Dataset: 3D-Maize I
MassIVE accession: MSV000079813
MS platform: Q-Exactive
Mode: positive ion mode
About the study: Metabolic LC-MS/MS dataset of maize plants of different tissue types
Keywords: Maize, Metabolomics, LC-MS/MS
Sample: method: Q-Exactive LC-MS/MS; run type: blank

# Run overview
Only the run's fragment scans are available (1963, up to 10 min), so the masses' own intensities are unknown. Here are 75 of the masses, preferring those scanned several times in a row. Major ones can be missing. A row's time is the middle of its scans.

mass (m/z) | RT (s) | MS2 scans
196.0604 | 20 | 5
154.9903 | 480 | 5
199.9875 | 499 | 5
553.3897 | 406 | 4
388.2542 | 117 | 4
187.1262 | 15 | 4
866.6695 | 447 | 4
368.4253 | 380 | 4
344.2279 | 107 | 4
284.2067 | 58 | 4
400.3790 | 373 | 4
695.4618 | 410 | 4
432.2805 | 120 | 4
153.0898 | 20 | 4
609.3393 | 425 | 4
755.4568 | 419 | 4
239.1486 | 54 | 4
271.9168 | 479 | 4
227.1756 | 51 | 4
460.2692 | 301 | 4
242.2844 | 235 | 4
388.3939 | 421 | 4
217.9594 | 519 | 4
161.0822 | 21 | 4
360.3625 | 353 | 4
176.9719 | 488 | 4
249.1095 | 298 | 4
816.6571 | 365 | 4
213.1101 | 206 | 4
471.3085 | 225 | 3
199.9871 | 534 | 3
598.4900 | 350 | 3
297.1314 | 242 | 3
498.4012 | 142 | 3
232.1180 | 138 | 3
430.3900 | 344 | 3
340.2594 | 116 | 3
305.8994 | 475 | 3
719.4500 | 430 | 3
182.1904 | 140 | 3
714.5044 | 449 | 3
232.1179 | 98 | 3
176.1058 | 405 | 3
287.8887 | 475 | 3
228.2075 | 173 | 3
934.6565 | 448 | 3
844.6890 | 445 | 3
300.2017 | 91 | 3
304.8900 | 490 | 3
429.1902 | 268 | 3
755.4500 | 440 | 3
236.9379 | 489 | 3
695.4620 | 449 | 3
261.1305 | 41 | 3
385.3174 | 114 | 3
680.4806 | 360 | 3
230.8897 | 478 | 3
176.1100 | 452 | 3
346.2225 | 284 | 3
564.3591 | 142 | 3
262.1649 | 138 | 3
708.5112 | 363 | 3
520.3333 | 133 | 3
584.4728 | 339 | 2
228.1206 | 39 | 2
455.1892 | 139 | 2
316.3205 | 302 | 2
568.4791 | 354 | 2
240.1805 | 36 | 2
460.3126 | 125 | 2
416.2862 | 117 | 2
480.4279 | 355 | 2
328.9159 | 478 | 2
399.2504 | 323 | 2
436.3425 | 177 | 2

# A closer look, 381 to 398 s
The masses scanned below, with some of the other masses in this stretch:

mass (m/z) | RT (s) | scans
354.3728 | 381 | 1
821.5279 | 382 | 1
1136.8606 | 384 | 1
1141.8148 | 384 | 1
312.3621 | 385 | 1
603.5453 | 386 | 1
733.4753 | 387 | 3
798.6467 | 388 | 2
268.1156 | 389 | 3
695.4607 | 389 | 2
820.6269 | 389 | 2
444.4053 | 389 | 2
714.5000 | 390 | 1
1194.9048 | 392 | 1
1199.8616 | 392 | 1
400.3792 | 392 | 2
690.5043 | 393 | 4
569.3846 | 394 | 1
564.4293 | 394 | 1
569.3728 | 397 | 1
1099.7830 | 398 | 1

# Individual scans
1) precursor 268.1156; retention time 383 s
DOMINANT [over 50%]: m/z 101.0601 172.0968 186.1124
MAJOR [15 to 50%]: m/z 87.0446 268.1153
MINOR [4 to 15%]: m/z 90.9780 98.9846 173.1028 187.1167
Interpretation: Likely formula C11H19NO5 ([M+Na]+, ion C11H19NNaO5+). Class: Carboxylic acids and derivatives. Another ion of the same compound would help confirm this.
Peak assignments:
  268.1153 precursor
  186.1124 C9H16NO3+
  172.0968 C8H14NO3+
  101.0601 C5H9O2+
  87.0446 C4H7O2+

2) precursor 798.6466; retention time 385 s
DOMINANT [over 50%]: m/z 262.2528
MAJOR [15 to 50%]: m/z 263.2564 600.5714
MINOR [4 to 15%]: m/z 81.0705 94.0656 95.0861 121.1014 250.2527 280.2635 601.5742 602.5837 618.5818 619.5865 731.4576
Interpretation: A weak lead: HexCer 40:2;O3, C46H87NO9, [M+H]+.
Peak assignments:
  618.5818 C40H76NO3+
  601.5742 C44H73+
  600.5714 C40H74NO2+
  280.2635 C18H34NO+
  262.2528 C18H32N+
  250.2527 C17H32N+
  121.1014 C9H13+
  95.0861 C7H11+
  94.0656 C6H8N+
  81.0705 C6H9+

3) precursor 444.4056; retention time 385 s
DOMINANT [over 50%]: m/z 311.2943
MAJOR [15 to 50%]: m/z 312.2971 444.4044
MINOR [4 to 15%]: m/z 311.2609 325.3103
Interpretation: Formula candidates: C26H54NO4+ 0.72. If C26H54NO4+: peaks explained: 325.3103 C21H41O2+, 311.2943 C20H39O2+. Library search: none.

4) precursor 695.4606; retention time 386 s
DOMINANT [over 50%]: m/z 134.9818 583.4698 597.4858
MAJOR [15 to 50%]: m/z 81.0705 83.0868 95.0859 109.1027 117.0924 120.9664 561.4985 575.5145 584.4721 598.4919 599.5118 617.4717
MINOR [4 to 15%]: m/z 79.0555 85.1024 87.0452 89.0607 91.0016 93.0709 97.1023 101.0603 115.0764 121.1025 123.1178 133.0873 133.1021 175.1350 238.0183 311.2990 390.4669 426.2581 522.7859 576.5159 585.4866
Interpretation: Likely formula C37H69O8P ([M+Na]+, ion C37H69NaO8P+). Class: Glycerophospholipids.
Ranked candidates for C37H69O8P [M+Na]+:
  CCCCCC=CCC=CCCCCCCCC(=O)OC(COC(=O)CCCCCCCCCCCCCC)COP(=O)(O)OC (0.07)
  CCCCCC=CCC=CCCCCCCCCCC(=O)OC(COC(=O)CCCCCCCCCCCC)COP(=O)(O)OC (0.06)
  CCCCC=CCC=CCCCCCCCC(=O)OC(COC(=O)CCCCCCCCCCCCCCC)COP(=O)(O)OC (0.05)
  CCCCC=CCCCCCCCC(=O)OCC(COP(=O)(O)OC)OC(=O)CCCCCCCC=CCCCCCCCCC (0.03)
  something else (0.79)
Peak assignments:
  597.4858 C37H66NaO4+
  585.4866 C36H66NaO4+
  134.9818 CH5NaO4P+
  133.1021 C10H13+
  123.1178 C9H15+
  121.1025 C9H13+
  115.0764 C6H11O2+
  101.0603 C5H9O2+
  97.1023 C7H13+
  95.0859 C7H11+
  93.0709 C7H9+
  87.0452 C4H7O2+
  85.1024 C6H13+
  83.0868 C6H11+
  81.0705 C6H9+

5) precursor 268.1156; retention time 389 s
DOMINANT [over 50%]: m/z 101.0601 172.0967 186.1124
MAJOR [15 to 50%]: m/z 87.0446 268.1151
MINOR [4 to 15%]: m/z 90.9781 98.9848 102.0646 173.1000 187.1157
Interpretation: Likely formula C11H19NO5 ([M+Na]+, ion C11H19NNaO5+). Class: Carboxylic acids and derivatives. Another ion of the same compound would help confirm this.
Peak assignments:
  268.1151 precursor
  186.1124 C9H16NO3+
  172.0967 C8H14NO3+
  101.0601 C5H9O2+
  87.0446 C4H7O2+

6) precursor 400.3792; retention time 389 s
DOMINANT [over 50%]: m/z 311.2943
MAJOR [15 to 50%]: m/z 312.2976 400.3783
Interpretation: [M]+ of C24H50NO3; a weak lead is 2-hydroxyethyl-dimethyl-(2-octadecanoyloxyethyl)azanium, CCCCCCCCCCCCCCCCCC(=O)OCC[N+](C)(C)CCO or something close to it.
Peak assignments:
  400.3783 precursor
  311.2943 C20H39O2+

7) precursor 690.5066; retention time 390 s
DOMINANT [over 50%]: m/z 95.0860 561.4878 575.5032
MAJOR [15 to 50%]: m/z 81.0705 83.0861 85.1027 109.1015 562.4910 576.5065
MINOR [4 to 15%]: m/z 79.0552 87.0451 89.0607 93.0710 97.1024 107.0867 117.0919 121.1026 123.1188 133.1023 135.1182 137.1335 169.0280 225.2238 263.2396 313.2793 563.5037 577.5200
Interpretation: Likely formula C37H69O8P ([M+NH4]+, ion C37H73NO8P+). Class: Glycerophospholipids.
Peak assignments:
  563.5037 C36H67O4+
  561.4878 C36H65O4+
  137.1335 C10H17+
  135.1182 C10H15+
  133.1023 C10H13+
  117.0919 C6H13O2+
  109.1015 C8H13+
  107.0867 C8H11+
  97.1024 C7H13+
  95.0860 C7H11+
  93.0710 C7H9+
  87.0451 C4H7O2+
  83.0861 C6H11+
  81.0705 C6H9+
  79.0552 C6H7+

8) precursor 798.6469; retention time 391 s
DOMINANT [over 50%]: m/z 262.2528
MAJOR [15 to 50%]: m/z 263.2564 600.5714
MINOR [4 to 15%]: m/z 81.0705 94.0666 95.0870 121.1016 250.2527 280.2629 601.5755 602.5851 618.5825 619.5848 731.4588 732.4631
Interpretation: A weak lead: HexCer 40:2;O3, C46H87NO9, [M+H]+.
Peak assignments:
  619.5848 C44H75O+
  618.5825 C40H76NO3+
  262.2528 C18H32N+
  121.1016 C9H13+
  81.0705 C6H9+

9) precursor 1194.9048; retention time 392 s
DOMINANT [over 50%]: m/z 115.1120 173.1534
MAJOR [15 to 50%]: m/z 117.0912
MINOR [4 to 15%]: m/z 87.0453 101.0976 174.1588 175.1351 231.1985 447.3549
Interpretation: By mass alone: 117.0912 C6H13O2+, 115.1120 C7H15O+. No formula scored well. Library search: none.

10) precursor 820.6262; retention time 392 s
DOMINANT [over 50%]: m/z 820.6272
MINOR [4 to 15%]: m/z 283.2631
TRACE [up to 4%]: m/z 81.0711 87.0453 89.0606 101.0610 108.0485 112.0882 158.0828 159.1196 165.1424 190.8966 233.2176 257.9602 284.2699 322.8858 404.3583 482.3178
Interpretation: Elutes with scan 2, and together they fit one molecule, C46H87NO9, as [M+H]+ there and [M+Na]+ here. Likely the lipid HexCer 40:2;O3 (C46H87NO9, [M+Na]+). Another ion of the same compound would help confirm this.
Peak assignments:
  820.6272 precursor
  283.2631 C18H35O2+
  87.0453 C4H7O2+
  81.0711 C6H9+

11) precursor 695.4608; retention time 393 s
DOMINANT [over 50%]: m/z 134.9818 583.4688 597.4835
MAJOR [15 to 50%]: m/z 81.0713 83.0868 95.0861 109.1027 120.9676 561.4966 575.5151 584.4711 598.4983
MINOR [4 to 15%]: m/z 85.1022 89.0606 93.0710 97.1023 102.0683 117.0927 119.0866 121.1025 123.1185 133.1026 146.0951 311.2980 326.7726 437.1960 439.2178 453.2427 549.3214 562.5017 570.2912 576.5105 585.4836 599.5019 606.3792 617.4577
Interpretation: Ion formula probably C37H69NaO8P+. This scan alone may not settle the call.

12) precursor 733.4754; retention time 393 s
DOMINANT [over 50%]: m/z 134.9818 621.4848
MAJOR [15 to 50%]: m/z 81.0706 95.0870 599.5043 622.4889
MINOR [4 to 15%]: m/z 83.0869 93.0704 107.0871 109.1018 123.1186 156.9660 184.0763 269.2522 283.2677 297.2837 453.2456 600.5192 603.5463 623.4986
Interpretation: [M+Na]+ of C40H71O8P; a weak lead is CCCCCC=CCC=CCCCCCCCC(=O)OCC(COP(=O)(O)OC)OC(=O)CCCCCCCC=CCC=CCCCCC or something close to it. This scan alone may not settle the call.
Peak assignments:
  156.9660 C3H3NaO4P+
  134.9818 CH5NaO4P+
  109.1018 C8H13+
  93.0704 C7H9+
  81.0706 C6H9+

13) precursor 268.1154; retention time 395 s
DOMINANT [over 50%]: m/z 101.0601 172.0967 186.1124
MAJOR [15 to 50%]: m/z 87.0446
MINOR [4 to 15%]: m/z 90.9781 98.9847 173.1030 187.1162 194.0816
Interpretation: Likely formula C11H19NO5 ([M+Na]+, ion C11H19NNaO5+). Class: Carboxylic acids and derivatives. Another ion of the same compound would help confirm this.
Peak assignments:
  194.0816 C10H12NO3+
  186.1124 C9H16NO3+
  172.0967 C8H14NO3+
  101.0601 C5H9O2+
  87.0446 C4H7O2+

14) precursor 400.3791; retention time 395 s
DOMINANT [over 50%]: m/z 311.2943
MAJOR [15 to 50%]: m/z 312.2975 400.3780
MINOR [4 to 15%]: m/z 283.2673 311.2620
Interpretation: [M]+ of C24H50NO3; a weak lead is 2-hydroxyethyl-dimethyl-(2-octadecanoyloxyethyl)azanium, CCCCCCCCCCCCCCCCCC(=O)OCC[N+](C)(C)CCO or something close to it. This scan alone may not settle the call.
Peak assignments:
  400.3780 precursor
  311.2943 C20H39O2+

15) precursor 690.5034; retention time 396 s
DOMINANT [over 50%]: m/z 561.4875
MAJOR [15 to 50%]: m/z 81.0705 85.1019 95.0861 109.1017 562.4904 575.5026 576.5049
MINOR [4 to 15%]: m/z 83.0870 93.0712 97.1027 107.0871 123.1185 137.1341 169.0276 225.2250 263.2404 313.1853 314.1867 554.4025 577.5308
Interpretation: Likely formula C37H69O8P ([M+NH4]+, ion C37H73NO8P+). Class: Glycerophospholipids.
Ranked candidates for C37H69O8P [M+NH4]+:
  CCCCCC=CCC=CCCCCCCCC(=O)OC(COC(=O)CCCCCCCCCCCCCC)COP(=O)(O)OC (0.26)
  CCCCCCC=CCCCCCCCC(=O)OCC(COP(=O)(O)OC)OC(=O)CCCCCCCC=CCCCCCCC (0.05)
  something else (0.69)
Peak assignments:
  561.4875 C36H65O4+
  109.1017 C8H13+
  95.0861 C7H11+
  85.1019 C6H13+
  81.0705 C6H9+

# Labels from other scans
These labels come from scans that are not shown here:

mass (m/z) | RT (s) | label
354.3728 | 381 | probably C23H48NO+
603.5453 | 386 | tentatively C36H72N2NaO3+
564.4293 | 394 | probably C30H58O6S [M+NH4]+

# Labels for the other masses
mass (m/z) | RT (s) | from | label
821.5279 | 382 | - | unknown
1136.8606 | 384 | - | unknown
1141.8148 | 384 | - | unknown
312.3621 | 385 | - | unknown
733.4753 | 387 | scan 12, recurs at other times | tentatively CCCCCC=CCC=CCCCCCCCC(=O)OCC(COP(=O)(O)OC)OC(=O)CCCCCCCC=CCC=CCCCCC or an isomer, C40H71O8P [M+Na]+ (perhaps background, or a peak's tail)
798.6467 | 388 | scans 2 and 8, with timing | probably [M+H]+ of the molecule that gives 820.6269 (likely HexCer 40:2;O3)
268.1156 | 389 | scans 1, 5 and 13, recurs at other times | probably C11H19NO5 [M+Na]+ (perhaps background, or a peak's tail)
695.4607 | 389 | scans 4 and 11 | probably C37H69O8P [M+Na]+
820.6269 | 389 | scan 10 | likely HexCer 40:2;O3, C46H87NO9 [M+Na]+
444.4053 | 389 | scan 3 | unknown
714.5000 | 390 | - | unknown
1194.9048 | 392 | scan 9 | unknown
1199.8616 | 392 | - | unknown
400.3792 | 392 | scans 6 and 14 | tentatively 2-hydroxyethyl-dimethyl-(2-octadecanoyloxyethyl)azanium or an isomer, C24H50NO3 [M]+, usually a lab contaminant
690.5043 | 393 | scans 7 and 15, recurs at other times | probably C37H69O8P [M+NH4]+ (perhaps background, or a peak's tail)
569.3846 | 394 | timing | probably [M+Na]+ of the molecule that gives 564.4293 (C30H58O6S)
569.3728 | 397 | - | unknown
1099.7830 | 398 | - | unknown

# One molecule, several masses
- At 389 s, 2 masses probably come from one molecule, likely HexCer 40:2;O3 (C46H87NO9): 820.6269 [M+Na]+ and 798.6467 [M+H]+.
- At 394 s, 2 masses probably come from one molecule, C30H58O6S: 564.4293 [M+NH4]+ and 569.3846 [M+Na]+.